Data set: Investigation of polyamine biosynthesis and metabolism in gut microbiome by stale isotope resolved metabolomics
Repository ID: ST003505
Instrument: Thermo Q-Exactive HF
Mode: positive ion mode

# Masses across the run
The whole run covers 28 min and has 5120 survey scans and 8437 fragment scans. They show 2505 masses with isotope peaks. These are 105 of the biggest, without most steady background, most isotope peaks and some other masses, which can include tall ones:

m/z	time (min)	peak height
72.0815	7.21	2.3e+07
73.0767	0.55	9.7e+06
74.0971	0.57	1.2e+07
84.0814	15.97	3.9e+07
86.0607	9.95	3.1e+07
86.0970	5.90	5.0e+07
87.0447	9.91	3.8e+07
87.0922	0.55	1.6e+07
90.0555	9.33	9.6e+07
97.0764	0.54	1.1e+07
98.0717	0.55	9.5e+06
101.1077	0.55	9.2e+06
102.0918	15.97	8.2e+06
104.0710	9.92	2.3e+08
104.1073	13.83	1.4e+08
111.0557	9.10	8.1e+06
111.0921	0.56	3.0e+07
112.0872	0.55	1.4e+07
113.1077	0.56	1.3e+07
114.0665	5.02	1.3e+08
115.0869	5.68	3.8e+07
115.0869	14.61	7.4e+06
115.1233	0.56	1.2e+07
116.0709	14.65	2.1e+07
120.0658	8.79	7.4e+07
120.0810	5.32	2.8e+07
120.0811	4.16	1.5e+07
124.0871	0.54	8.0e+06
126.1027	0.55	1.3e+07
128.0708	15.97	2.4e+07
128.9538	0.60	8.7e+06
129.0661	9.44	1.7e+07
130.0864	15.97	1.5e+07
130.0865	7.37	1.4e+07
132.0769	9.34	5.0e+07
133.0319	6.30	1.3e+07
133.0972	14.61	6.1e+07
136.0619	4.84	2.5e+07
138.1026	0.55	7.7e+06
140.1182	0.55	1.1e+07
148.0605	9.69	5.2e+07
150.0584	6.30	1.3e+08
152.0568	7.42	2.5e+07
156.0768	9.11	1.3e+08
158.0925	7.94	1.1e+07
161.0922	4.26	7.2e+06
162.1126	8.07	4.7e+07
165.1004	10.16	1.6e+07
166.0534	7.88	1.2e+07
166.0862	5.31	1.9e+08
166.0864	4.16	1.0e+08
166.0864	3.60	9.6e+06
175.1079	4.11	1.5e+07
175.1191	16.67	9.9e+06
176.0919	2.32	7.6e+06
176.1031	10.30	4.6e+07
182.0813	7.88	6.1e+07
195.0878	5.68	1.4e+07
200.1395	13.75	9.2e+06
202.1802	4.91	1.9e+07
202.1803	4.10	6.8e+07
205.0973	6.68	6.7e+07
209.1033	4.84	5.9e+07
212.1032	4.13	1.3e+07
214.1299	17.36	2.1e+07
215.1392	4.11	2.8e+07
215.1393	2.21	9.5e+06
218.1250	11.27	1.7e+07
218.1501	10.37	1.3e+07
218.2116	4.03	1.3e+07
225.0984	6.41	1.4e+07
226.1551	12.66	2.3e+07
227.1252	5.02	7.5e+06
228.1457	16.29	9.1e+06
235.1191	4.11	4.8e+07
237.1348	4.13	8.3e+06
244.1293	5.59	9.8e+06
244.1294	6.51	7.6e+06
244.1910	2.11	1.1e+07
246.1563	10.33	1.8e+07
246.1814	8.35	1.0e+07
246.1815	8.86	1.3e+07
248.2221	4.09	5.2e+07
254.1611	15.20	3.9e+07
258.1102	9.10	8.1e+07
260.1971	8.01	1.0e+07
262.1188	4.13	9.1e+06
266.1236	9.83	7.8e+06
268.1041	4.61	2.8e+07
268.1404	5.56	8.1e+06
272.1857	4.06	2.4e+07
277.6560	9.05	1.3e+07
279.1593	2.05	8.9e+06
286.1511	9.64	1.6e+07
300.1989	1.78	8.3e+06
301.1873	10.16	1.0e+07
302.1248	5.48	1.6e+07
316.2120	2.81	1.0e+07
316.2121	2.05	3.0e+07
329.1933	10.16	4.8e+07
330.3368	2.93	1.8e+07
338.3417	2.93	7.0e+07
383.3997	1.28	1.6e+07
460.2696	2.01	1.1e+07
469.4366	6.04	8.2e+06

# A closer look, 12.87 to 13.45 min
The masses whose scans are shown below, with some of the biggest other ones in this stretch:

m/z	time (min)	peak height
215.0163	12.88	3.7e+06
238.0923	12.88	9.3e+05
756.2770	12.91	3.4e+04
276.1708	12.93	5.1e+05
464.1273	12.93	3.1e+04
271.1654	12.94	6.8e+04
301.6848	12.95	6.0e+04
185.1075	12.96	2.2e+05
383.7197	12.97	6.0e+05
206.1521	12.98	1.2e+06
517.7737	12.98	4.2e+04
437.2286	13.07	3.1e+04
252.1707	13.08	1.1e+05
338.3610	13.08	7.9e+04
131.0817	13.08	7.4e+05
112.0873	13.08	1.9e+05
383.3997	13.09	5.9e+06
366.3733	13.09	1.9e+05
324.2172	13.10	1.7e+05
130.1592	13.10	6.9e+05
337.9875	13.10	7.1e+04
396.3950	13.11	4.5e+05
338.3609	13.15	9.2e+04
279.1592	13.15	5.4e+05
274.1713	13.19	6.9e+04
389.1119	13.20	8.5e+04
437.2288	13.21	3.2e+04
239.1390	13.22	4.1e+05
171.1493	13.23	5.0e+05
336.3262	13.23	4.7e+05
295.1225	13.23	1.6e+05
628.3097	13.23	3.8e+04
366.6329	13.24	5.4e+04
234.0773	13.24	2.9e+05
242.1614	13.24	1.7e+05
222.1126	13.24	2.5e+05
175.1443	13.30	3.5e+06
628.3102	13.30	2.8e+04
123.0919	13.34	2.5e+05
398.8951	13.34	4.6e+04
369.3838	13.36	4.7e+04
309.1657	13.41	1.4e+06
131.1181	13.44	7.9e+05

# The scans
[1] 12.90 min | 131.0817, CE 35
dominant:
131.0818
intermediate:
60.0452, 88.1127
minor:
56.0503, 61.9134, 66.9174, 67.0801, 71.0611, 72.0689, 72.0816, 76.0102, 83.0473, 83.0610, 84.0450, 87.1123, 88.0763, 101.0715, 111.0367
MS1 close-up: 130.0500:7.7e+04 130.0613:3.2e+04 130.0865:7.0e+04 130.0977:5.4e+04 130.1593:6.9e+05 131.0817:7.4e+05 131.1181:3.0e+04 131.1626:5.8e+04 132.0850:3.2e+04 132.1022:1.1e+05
Ion formula C5H11N2O2+; adduct and structure open. (p = 0.95)

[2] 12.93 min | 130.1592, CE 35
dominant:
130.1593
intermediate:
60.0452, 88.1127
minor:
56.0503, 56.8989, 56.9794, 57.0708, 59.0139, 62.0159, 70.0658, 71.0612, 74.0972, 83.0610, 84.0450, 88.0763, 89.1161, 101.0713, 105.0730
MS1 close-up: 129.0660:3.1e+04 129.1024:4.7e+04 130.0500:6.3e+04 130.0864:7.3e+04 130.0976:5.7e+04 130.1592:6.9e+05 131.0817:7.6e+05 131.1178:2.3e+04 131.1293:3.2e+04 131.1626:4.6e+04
Ion formula C8H20N+; adduct and structure open. (p = 0.97) Likely class: Organonitrogen compounds.

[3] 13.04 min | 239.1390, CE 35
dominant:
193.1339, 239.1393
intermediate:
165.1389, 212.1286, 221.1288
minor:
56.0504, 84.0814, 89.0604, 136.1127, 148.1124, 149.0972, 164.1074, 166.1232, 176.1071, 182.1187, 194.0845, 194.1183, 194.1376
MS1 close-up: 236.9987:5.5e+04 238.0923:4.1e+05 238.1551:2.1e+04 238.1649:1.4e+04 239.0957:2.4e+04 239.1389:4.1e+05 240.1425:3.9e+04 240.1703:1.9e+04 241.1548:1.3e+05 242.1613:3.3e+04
Ion formula C12H19N2O3+; adduct and structure open. (p = 0.98) Likely class: Carboxylic acids and derivatives.

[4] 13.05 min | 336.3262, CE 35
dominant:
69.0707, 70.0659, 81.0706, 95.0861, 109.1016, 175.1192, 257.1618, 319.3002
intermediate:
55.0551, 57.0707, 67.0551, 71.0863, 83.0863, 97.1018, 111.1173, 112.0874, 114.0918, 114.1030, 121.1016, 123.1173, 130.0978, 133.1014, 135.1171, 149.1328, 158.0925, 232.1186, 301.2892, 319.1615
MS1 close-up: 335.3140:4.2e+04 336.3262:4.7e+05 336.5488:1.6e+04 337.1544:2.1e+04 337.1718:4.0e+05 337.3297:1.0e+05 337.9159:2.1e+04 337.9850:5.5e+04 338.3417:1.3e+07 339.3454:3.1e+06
Ion formula C22H42NO+; adduct and structure open. (p = 0.94)

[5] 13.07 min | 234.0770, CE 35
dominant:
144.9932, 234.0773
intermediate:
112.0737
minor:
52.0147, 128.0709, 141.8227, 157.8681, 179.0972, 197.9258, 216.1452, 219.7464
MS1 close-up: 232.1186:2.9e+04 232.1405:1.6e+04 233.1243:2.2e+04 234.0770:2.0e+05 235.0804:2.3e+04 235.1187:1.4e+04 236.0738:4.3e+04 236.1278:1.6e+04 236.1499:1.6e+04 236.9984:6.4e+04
Ion formula probably C7H17NNaO4S+. (p = 0.52). Likely class: Organic sulfonic acids and derivatives.
Possible structures for C7H17NO4S [M+Na]+ (probability):
  C[N+](C)(CCO)CCCS(=O)(=O)[O-], p=20%
  something else, p=80%

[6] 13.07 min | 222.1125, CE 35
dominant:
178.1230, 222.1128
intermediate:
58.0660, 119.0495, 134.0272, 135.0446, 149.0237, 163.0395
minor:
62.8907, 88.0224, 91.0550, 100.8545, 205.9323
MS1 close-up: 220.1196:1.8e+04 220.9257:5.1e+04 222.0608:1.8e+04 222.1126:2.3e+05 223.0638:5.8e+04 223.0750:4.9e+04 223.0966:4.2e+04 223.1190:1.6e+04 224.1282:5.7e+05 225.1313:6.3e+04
Ion formula C12H16NO3+; adduct and structure open. (p = 1.00).
Possible structures for C12H16NO3 [M]+ (probability):
  C[N+](C)(C)CC(=O)c1ccc(C(=O)O)cc1 (in silico), p=9%
  C[N+](C)(C)C(C(=O)O)C(=O)c1ccccc1 (in silico), p=7%
  something else, p=84%

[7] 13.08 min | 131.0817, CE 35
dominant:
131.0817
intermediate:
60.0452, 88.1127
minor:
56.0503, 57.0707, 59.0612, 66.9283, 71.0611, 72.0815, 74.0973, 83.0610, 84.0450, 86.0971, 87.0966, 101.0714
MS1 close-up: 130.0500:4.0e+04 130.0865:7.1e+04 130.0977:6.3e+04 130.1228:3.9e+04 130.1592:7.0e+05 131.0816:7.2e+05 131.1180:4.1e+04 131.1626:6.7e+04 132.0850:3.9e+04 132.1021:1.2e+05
Ion formula C5H11N2O2+; adduct and structure open. (p = 0.95)

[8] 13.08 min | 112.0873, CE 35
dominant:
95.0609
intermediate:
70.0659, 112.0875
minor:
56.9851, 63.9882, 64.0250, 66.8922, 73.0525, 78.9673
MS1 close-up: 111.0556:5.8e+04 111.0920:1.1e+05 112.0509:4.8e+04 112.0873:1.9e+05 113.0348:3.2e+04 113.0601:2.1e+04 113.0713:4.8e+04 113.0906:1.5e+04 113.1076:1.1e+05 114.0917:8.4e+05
Neutral losses: NH3 to 95.0609. Ion C5H10N3+, likely [M+H]+ of C5H9N3; structure open. (p = 0.74).
Possible structures for C5H9N3 [M+H]+ (probability):
  Betazole, NCCc1ccn[nH]1, p=21%
  something else, p=79%

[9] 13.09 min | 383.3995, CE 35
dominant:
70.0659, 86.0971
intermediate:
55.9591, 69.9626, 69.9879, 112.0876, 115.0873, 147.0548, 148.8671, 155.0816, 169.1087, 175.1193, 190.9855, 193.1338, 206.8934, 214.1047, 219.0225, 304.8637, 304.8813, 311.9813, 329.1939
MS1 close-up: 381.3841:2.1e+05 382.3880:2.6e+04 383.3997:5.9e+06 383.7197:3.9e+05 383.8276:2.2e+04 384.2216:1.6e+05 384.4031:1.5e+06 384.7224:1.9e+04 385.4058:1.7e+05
Ion formula probably C24H51N2O+. Another ion of the same compound would help confirm this.

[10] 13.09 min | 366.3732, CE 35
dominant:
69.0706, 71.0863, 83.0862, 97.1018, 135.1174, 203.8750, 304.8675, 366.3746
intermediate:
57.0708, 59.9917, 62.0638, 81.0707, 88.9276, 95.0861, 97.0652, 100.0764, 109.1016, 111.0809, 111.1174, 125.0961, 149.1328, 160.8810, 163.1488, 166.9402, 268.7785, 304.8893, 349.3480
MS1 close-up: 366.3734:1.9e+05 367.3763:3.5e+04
Neutral losses: NH3 to 349.3480. Likely the lipid FA 24:1 amide (C24H47NO, [M+H]+). (p = 0.71)

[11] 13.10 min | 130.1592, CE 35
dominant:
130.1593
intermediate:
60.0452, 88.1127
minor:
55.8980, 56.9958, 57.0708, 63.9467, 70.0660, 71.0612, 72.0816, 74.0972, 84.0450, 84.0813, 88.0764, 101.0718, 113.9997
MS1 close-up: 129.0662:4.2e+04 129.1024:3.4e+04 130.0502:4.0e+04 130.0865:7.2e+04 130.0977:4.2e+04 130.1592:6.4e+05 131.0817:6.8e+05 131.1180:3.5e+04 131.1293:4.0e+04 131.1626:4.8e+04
Ion formula C8H20N+; adduct and structure open. (p = 0.97) Likely class: Organonitrogen compounds.

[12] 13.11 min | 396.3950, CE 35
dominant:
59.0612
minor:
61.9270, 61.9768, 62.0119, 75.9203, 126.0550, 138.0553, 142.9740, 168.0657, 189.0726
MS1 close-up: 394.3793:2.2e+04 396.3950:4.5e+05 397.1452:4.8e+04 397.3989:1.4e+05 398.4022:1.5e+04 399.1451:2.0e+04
Ion formula probably C24H50N3O+. Another ion of the same compound would help confirm this. (p = 0.70)

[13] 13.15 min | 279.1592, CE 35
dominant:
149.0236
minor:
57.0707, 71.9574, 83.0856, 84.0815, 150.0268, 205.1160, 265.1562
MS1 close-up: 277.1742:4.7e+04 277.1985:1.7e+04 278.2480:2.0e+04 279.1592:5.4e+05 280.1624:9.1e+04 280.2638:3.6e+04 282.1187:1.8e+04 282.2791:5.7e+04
Ion C16H23O4+, likely [M+H]+ of C16H22O4; structure open. (p = 0.99) Likely class: Benzene and substituted derivatives.

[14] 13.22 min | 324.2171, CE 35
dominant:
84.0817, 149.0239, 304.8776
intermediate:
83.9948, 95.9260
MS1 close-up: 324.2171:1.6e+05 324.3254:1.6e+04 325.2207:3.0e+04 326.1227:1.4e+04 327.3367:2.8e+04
Ion formula C18H30NO4+; adduct and structure open. (p = 0.96) Likely class: Benzene and substituted derivatives.

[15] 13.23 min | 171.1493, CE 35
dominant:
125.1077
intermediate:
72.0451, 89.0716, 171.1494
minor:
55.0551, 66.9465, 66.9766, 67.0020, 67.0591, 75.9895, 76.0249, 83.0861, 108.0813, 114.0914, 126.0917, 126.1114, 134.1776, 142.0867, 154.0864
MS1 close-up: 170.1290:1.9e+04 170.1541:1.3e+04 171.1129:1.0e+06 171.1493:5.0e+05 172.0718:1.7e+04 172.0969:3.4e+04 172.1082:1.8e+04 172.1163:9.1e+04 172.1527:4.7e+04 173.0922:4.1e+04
Neutral losses: C2H6O to 125.1077. Ion C9H19N2O+, likely [M+H]+ of C9H18N2O; structure open. (p = 0.81) The spectrum may be mixed.

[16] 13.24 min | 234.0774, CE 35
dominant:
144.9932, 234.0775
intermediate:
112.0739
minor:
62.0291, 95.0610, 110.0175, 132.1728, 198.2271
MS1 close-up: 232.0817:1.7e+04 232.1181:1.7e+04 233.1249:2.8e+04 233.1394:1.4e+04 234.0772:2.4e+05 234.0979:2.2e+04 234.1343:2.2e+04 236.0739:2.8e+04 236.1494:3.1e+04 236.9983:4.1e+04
Ion formula probably C7H17NNaO4S+. A better scan would help confirm this. (p = 0.82).
Possible structures for C7H17NO4S [M+Na]+ (probability):
  C[N+](C)(CCO)CCCS(=O)(=O)[O-], p=18%
  something else, p=82%

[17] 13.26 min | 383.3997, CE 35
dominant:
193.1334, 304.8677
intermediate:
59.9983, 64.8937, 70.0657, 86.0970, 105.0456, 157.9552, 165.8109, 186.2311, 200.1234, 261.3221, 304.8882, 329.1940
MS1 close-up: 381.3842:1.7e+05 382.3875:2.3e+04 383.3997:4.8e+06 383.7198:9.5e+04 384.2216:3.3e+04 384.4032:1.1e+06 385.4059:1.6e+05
Ion formula probably C24H51N2O+. Another ion of the same compound would help confirm this. Some main peaks are unassigned, so the spectrum may be mixed.

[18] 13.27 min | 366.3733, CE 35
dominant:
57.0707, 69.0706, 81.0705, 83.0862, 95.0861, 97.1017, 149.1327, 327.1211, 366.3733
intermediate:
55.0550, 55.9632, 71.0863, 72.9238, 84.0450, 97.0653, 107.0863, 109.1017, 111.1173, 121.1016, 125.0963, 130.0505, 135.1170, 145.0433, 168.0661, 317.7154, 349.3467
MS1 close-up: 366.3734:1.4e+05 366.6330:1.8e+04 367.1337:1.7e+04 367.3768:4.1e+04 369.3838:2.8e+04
Tentatively the lipid FA 24:1 amide (C24H47NO, [M+H]+). (p = 0.58)

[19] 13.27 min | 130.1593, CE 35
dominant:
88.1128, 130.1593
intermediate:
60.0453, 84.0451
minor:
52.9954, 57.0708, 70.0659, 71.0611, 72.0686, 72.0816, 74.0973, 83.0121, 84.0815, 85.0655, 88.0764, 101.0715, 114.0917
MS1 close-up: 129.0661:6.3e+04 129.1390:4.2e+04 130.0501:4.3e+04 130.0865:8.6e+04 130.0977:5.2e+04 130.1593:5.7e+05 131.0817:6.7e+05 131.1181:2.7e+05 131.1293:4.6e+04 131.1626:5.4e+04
Neutral losses: C3H6 to 88.1128, C4H8 to 74.0973. Ion formula C8H20N+; adduct and structure open.

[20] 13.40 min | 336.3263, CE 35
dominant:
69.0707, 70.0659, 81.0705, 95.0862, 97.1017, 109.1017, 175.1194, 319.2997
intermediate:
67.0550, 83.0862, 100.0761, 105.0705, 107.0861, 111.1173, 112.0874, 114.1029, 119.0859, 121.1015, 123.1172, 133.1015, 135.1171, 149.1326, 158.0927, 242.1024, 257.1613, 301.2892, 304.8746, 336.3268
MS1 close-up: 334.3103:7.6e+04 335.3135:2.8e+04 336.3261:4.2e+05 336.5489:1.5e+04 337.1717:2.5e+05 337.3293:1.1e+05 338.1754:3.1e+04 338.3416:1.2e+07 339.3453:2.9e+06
Neutral losses: NH3 to 319.2997, H2O + NH3 to 301.2892. Ion formula C22H42NO+; adduct and structure open. (p = 0.94)

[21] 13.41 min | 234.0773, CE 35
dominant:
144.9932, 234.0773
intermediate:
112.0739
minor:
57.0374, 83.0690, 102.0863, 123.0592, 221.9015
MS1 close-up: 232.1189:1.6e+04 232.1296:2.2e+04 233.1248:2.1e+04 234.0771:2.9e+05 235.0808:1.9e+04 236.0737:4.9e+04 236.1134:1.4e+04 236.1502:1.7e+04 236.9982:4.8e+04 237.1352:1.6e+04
Ion formula probably C7H17NNaO4S+. (p = 0.52). Likely class: Organic sulfonic acids and derivatives.
Possible structures for C7H17NO4S [M+Na]+ (probability):
  C[N+](C)(CCO)CCCS(=O)(=O)[O-], p=20%
  something else, p=80%

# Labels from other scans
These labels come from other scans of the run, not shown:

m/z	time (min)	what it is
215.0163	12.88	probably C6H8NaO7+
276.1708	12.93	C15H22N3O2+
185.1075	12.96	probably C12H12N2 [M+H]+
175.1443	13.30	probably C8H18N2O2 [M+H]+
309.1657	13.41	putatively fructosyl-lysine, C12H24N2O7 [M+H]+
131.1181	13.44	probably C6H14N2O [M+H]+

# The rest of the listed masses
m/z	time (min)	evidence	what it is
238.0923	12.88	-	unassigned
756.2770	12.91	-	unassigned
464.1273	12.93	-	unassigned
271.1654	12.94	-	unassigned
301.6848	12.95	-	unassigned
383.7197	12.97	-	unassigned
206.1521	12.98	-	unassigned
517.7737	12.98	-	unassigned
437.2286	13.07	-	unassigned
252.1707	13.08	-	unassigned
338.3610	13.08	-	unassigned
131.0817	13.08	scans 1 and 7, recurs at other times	C5H11N2O2+ (perhaps background, or a peak's tail)
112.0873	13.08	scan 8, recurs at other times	probably C5H9N3 [M+H]+ (perhaps background, or a peak's tail)
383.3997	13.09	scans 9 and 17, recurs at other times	tentatively C24H51N2O+ (perhaps background, or a peak's tail)
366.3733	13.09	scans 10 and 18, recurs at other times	likely FA 24:1 amide, C24H47NO [M+H]+, usually a lab contaminant (perhaps background, or a peak's tail)
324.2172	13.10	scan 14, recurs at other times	C18H30NO4+ (perhaps background, or a peak's tail)
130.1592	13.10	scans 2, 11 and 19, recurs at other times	C8H20N+ (perhaps background, or a peak's tail)
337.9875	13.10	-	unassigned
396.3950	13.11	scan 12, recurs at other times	tentatively C24H50N3O+ (perhaps background, or a peak's tail)
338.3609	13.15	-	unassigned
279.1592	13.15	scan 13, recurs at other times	probably C16H22O4 [M+H]+ (perhaps background, or a peak's tail)
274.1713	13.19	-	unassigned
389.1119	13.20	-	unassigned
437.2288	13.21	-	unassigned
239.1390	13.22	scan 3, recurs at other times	C12H19N2O3+ (perhaps background, or a peak's tail)
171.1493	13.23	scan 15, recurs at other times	probably C9H18N2O [M+H]+ (the spectrum may be mixed) (perhaps background, or a peak's tail)
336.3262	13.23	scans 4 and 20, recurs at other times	C22H42NO+ (perhaps background, or a peak's tail)
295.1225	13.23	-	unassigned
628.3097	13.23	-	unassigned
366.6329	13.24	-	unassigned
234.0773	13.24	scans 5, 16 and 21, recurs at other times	tentatively C7H17NNaO4S+ (perhaps background, or a peak's tail)
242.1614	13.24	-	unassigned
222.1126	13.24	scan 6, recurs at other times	C12H16NO3+ (perhaps background, or a peak's tail)
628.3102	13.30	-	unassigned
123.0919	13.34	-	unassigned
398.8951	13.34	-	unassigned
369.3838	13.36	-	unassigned